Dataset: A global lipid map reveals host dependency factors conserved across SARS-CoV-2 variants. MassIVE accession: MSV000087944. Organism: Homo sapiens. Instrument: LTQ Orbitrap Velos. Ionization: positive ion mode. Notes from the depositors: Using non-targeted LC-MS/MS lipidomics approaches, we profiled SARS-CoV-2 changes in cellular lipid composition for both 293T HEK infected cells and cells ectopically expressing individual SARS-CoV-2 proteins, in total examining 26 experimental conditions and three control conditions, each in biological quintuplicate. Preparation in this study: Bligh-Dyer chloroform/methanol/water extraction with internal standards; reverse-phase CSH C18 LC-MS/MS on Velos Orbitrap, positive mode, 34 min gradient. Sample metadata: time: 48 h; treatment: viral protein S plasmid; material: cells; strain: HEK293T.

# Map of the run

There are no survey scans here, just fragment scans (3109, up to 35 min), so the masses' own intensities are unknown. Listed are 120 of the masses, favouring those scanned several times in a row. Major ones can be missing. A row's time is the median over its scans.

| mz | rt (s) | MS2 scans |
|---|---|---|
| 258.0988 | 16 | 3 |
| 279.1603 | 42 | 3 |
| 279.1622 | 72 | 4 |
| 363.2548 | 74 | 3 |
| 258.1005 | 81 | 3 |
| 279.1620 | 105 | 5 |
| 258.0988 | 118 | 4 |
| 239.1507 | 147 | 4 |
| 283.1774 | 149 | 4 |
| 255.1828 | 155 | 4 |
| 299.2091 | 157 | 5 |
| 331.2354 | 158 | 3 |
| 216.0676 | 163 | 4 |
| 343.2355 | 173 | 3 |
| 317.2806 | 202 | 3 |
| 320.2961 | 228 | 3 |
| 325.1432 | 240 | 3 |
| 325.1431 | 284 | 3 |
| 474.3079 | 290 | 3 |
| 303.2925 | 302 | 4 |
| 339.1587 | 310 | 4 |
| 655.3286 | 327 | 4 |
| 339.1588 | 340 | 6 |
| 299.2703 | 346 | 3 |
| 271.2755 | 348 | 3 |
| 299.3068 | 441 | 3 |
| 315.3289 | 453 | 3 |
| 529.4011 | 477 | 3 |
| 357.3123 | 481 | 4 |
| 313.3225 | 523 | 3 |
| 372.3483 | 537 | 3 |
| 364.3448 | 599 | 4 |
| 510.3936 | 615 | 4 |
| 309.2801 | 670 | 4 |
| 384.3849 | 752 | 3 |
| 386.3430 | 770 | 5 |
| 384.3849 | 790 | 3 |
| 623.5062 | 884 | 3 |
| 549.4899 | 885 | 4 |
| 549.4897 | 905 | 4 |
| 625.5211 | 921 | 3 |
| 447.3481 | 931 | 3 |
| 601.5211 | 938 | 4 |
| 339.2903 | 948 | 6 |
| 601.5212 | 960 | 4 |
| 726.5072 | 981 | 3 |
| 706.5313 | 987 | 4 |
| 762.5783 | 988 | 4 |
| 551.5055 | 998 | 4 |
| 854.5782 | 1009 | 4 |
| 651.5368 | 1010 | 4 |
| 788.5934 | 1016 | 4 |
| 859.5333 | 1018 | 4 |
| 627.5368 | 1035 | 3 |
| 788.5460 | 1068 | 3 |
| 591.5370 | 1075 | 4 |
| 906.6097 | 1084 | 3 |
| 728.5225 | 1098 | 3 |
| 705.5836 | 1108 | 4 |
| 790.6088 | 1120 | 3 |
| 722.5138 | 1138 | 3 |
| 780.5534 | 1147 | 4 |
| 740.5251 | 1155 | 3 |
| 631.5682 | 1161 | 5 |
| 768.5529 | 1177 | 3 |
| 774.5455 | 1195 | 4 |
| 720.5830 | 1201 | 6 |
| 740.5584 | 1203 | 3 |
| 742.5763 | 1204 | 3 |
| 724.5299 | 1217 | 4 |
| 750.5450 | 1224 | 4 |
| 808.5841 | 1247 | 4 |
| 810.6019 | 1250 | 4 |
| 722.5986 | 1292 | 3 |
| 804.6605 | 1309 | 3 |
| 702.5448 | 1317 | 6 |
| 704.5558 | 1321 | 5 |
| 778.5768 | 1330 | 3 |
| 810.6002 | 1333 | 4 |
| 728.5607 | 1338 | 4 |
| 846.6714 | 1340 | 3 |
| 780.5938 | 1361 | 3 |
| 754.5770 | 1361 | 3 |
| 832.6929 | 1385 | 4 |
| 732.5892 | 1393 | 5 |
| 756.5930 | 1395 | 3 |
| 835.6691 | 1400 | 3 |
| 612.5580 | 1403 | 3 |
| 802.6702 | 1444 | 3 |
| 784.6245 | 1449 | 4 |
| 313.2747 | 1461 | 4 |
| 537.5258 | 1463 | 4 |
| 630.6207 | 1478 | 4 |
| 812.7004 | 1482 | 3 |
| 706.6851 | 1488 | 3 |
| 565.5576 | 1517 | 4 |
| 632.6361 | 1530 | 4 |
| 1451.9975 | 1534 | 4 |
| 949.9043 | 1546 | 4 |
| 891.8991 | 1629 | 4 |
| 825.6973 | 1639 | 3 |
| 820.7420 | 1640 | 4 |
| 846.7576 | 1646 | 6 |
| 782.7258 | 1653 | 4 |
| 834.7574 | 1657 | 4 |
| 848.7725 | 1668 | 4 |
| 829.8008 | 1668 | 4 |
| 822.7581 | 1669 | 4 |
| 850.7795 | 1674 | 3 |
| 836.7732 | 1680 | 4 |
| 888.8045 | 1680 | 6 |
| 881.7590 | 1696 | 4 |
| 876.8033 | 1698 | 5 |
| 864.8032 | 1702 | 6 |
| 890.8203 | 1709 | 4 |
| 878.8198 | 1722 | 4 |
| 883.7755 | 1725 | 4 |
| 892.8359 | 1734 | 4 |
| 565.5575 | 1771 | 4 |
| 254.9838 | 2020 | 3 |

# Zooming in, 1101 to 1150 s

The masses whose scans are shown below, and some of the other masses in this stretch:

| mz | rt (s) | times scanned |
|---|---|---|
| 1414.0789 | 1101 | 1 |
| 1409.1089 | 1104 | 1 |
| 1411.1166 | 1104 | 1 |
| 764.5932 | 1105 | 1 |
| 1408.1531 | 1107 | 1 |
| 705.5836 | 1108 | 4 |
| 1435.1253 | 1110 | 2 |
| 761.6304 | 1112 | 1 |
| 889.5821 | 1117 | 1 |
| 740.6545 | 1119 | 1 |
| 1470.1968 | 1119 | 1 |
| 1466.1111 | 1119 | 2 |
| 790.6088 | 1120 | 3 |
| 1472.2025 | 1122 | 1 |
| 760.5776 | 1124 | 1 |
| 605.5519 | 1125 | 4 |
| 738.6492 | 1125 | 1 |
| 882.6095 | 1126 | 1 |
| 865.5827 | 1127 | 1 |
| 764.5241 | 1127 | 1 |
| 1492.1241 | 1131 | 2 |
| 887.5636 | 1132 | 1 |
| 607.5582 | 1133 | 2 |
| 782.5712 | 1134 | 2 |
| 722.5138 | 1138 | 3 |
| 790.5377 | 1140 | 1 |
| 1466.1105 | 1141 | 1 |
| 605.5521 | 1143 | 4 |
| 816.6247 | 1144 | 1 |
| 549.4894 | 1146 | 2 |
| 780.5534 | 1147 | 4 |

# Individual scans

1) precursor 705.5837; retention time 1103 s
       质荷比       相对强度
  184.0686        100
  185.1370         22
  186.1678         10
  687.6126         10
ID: Ion formula probably C47H77O4+. This scan alone may not settle the call. Some main peaks are unassigned, so the spectrum may be mixed.

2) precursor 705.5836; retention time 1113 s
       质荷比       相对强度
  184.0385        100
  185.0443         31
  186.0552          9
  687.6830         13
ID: Ion formula probably C47H77O4+. This scan alone may not settle the call. Some main peaks are unassigned, so the spectrum may be mixed.

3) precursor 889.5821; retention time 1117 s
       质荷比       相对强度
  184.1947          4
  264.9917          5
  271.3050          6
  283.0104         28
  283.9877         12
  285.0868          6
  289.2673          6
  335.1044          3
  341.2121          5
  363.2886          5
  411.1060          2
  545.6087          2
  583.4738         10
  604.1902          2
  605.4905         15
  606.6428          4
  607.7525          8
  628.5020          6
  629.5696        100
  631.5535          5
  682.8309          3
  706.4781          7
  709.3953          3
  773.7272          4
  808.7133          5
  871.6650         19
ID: Tentatively the lipid PI 38:3 (C47H85O13P, [M+H]+). This scan alone may not settle the call. (p = 0.69).
Fragment ions: 631.5535 = C37H75O7+; 629.5696 = C45H73O+; 341.2121 = C22H29O3+; 283.0104 = C11H7O9+; 264.9917 = C11H6O6P+

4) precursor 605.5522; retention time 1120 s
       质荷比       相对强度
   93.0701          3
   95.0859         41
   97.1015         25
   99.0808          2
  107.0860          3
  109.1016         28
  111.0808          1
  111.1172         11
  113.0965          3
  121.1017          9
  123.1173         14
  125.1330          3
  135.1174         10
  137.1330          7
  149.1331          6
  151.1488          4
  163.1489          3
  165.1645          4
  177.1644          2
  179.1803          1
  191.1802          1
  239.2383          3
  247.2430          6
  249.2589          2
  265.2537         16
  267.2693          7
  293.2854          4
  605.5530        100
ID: Ion C39H73O4+, likely [M+H-H2O]+ of C39H74O5; structure open. (p = 0.95). Class: Glycerolipids.
Fragment ions: 605.5530 = precursor; 293.2854 = C20H37O+; 267.2693 = C18H35O+; 265.2537 = C18H33O+; 249.2589 = C18H33+; 247.2430 = C18H31+; 239.2383 = C16H31O+; 177.1644 = C13H21+; 165.1645 = C12H21+; 163.1489 = C12H19+; 151.1488 = C11H19+; 149.1331 = C11H17+; 137.1330 = C10H17+; 135.1174 = C10H15+; 125.1330 = C9H17+; 123.1173 = C9H15+; 121.1017 = C9H13+; 113.0965 = C7H13O+; 111.1172 = C8H15+; 109.1016 = C8H13+; 107.0860 = C8H11+; 99.0808 = C6H11O+; 97.1015 = C7H13+; 95.0859 = C7H11+; 93.0701 = C7H9+

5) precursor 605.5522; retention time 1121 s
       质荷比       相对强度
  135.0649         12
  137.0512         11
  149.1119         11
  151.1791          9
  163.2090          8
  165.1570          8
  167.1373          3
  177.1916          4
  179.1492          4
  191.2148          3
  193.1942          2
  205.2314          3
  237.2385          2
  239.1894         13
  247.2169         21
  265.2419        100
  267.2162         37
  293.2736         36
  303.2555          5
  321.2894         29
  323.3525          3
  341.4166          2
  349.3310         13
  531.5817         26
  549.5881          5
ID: Ion formula probably C39H73O4+. This scan alone may not settle the call. Some main peaks are unassigned, so the spectrum may be mixed.

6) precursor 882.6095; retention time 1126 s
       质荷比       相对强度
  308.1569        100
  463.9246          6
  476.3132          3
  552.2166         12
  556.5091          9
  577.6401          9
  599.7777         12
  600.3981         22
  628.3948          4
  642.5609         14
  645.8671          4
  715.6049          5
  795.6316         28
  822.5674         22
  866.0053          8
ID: Ion formula probably C45H89NO13P+. Another ion of the same compound would help confirm this. (p = 0.62).
Fragment ions: 715.6049 = C42H84O6P+; 642.5609 = C38H77NO4P+

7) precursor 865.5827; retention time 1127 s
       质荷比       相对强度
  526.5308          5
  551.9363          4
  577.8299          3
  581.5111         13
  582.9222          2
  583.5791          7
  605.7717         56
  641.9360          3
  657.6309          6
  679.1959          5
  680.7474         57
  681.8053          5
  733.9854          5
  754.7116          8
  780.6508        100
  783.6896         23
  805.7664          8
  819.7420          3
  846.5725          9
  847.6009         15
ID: Ion formula probably C45H86O13P+. Another ion of the same compound would help confirm this. Some main peaks are unassigned, so the spectrum may be mixed.

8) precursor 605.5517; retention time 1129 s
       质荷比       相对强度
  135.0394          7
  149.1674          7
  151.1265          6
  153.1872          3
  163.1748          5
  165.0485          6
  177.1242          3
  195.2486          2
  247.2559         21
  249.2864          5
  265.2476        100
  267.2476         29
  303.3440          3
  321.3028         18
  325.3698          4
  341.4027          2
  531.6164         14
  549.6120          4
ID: The ion is C39H73O4+. This scan alone may not settle the call. Some main peaks are unassigned, so the spectrum may be mixed.

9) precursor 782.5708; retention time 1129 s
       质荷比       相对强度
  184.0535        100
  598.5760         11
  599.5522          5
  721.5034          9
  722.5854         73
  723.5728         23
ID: Probably PC 36:4, C44H80NO8P, as [M+H]+. (p = 0.81).
Fragment ions: 723.5728 = C43H80O6P+

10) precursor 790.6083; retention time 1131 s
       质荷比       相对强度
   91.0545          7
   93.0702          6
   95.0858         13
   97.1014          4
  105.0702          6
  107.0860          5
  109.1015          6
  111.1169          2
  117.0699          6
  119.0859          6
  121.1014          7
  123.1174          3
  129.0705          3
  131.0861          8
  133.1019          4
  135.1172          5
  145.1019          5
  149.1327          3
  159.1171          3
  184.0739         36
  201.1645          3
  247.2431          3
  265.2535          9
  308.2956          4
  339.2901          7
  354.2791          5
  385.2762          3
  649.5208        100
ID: Low-mass fragments fit 131.0861 C10H11+, 121.1014 C9H13+, 119.0859 C9H11+, 117.0699 C9H9+, 109.1015 C8H13+, 107.0860 C8H11+, 105.0702 C8H9+, 95.0858 C7H11+, 93.0702 C7H9+, 91.0545 C7H7+. No confident formula. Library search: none.

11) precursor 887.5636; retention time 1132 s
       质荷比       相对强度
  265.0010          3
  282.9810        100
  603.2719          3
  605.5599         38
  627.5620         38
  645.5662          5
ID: Ion formula probably C45H85NaO13P+. This scan alone may not settle the call.

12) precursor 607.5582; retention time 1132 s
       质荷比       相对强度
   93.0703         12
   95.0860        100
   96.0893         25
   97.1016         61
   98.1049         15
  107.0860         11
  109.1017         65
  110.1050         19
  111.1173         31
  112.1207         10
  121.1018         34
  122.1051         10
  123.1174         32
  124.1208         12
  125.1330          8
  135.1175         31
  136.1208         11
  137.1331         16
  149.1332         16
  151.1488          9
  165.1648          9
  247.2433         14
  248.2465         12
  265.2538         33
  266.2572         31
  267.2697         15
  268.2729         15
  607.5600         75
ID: Low-mass fragments fit 165.1648 C12H21+, 151.1488 C11H19+, 149.1332 C11H17+, 137.1331 C10H17+, 135.1175 C10H15+, 125.1330 C9H17+, 123.1174 C9H15+, 121.1018 C9H13+, 111.1173 C8H15+, 109.1017 C8H13+, 107.0860 C8H11+, 97.1016 C7H13+, 95.0860 C7H11+, 93.0703 C7H9+. Formula candidates: C41H71N2O+ 0.18. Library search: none.

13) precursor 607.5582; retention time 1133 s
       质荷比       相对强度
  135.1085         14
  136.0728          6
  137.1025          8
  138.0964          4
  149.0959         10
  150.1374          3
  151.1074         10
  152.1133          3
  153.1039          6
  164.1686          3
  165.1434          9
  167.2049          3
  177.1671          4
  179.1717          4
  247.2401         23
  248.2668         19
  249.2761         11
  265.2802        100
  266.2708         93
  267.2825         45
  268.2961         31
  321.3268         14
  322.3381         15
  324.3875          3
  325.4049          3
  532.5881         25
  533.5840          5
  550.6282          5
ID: Ion formula probably C39H73O4+. The selected precursor is its M+2 isotope peak.

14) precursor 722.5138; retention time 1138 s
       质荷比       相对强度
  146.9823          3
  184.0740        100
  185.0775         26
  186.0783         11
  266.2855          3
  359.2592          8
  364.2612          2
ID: The ion is C41H73NO7P+. (p = 0.99). Class: Glycerophospholipids.
Fragment ions: 359.2592 = C23H35O3+; 184.0740 = C5H15NO4P+

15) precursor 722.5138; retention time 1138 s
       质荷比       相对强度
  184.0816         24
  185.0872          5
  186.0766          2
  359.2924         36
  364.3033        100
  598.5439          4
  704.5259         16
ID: Ion formula probably C41H73NO7P+. This scan alone may not settle the call.

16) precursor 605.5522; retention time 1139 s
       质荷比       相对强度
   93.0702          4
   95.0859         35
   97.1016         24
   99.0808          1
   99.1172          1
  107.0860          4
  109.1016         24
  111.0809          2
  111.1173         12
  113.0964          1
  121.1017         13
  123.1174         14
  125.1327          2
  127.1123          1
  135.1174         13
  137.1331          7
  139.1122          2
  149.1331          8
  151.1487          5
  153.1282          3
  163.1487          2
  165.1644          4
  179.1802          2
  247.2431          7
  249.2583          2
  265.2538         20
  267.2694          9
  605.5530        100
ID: Ion C39H73O4+, likely [M+H-H2O]+ of C39H74O5; structure open. (p = 0.95). Class: Glycerolipids.
Fragment ions: 605.5530 = precursor; 267.2694 = C18H35O+; 265.2538 = C18H33O+; 249.2583 = C18H33+; 247.2431 = C18H31+; 179.1802 = C13H23+; 165.1644 = C12H21+; 163.1487 = C12H19+; 153.1282 = C10H17O+; 151.1487 = C11H19+; 149.1331 = C11H17+; 139.1122 = C9H15O+; 137.1331 = C10H17+; 135.1174 = C10H15+; 125.1327 = C9H17+; 123.1174 = C9H15+; 121.1017 = C9H13+; 111.1173 = C8H15+; 111.0809 = C7H11O+; 109.1016 = C8H13+; 107.0860 = C8H11+; 97.1016 = C7H13+; 95.0859 = C7H11+; 93.0702 = C7H9+

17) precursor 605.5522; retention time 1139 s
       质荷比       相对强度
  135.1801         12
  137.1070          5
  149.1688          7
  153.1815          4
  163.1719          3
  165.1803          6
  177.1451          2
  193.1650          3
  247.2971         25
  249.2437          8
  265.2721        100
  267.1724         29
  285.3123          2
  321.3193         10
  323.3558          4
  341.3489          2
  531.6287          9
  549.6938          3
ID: Ion formula probably C39H73O4+. This scan alone may not settle the call. Some main peaks are unassigned, so the spectrum may be mixed.

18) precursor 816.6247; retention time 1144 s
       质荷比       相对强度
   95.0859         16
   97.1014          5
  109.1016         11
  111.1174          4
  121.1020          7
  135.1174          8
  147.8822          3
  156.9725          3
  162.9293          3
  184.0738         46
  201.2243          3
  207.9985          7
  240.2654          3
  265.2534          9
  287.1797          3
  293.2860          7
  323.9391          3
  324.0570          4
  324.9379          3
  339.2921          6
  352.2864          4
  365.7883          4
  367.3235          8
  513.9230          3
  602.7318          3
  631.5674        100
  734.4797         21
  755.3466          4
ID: Low-mass fragments fit 135.1174 C10H15+, 121.1020 C9H13+, 109.1016 C8H13+, 97.1014 C7H13+, 95.0859 C7H11+. No confident formula. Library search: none.

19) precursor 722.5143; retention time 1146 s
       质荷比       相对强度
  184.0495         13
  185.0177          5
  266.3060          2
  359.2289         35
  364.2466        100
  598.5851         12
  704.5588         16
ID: Ion formula probably C41H73NO7P+. This scan alone may not settle the call.

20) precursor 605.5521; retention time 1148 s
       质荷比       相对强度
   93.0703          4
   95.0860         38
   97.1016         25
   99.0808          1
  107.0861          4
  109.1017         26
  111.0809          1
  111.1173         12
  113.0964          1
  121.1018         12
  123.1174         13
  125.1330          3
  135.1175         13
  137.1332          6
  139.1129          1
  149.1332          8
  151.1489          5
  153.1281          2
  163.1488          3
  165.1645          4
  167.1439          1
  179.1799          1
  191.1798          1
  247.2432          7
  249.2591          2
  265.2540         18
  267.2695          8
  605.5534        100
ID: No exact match. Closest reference: DG 34:1 ([M+H-H2O]+ 577.5190), shifted by +28.0313 (+C2H4). That gives C39H73O4+. The formula is firmer than the structure.
Fragment ions: 605.5534 = precursor; 267.2695 = C18H35O+; 265.2540 = C18H33O+; 247.2432 = C18H31+; 191.1798 = C14H23+; 179.1799 = C13H23+; 165.1645 = C12H21+; 163.1488 = C12H19+; 151.1489 = C11H19+; 149.1332 = C11H17+; 139.1129 = C9H15O+; 137.1332 = C10H17+; 135.1175 = C10H15+; 125.1330 = C9H17+; 123.1174 = C9H15+; 121.1018 = C9H13+; 113.0964 = C7H13O+; 111.1173 = C8H15+; 111.0809 = C7H11O+; 109.1017 = C8H13+; 107.0861 = C8H11+; 99.0808 = C6H11O+; 97.1016 = C7H13+; 95.0860 = C7H11+; 93.0703 = C7H9+

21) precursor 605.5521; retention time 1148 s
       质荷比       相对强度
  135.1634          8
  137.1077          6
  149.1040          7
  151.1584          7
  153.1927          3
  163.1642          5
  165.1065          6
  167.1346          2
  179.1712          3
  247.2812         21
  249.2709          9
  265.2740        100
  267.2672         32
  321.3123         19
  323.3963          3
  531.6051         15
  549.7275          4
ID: Ion formula probably C39H73O4+. This scan alone may not settle the call. Some main peaks are unassigned, so the spectrum may be mixed.

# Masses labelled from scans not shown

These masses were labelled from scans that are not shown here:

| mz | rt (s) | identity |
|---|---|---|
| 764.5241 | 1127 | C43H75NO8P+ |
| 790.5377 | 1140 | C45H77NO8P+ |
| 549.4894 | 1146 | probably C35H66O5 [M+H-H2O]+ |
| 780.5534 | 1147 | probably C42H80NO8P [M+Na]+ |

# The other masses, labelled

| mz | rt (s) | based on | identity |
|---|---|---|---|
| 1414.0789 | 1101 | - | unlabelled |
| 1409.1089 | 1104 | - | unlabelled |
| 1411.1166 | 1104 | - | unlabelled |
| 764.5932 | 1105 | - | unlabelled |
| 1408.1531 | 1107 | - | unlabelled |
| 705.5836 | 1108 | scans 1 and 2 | tentatively C47H77O4+ (the spectrum may be mixed) |
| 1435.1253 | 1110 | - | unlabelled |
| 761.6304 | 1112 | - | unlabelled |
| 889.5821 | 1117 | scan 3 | tentatively PI 38:3, C47H85O13P [M+H]+ |
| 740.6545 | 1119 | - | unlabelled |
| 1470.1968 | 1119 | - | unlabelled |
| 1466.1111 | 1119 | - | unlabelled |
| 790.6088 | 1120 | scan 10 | unlabelled |
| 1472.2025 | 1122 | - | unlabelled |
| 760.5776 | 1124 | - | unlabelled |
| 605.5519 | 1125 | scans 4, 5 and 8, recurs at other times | probably C39H74O5 [M+H-H2O]+ (perhaps background, or a peak's tail) |
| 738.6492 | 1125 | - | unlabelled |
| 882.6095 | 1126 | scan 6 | tentatively C45H89NO13P+ |
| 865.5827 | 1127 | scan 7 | tentatively C45H86O13P+ (the spectrum may be mixed) |
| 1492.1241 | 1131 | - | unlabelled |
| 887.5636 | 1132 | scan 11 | tentatively C45H85NaO13P+ |
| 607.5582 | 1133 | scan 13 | perhaps an isotope peak of C39H73O4+ |
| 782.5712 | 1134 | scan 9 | likely PC 36:4, C44H80NO8P [M+H]+ |
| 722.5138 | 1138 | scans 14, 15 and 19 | C41H73NO7P+ |
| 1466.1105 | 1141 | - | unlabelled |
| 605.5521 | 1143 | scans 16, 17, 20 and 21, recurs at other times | probably C39H74O5 [M+H-H2O]+ (perhaps background, or a peak's tail) |
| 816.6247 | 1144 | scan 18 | unlabelled |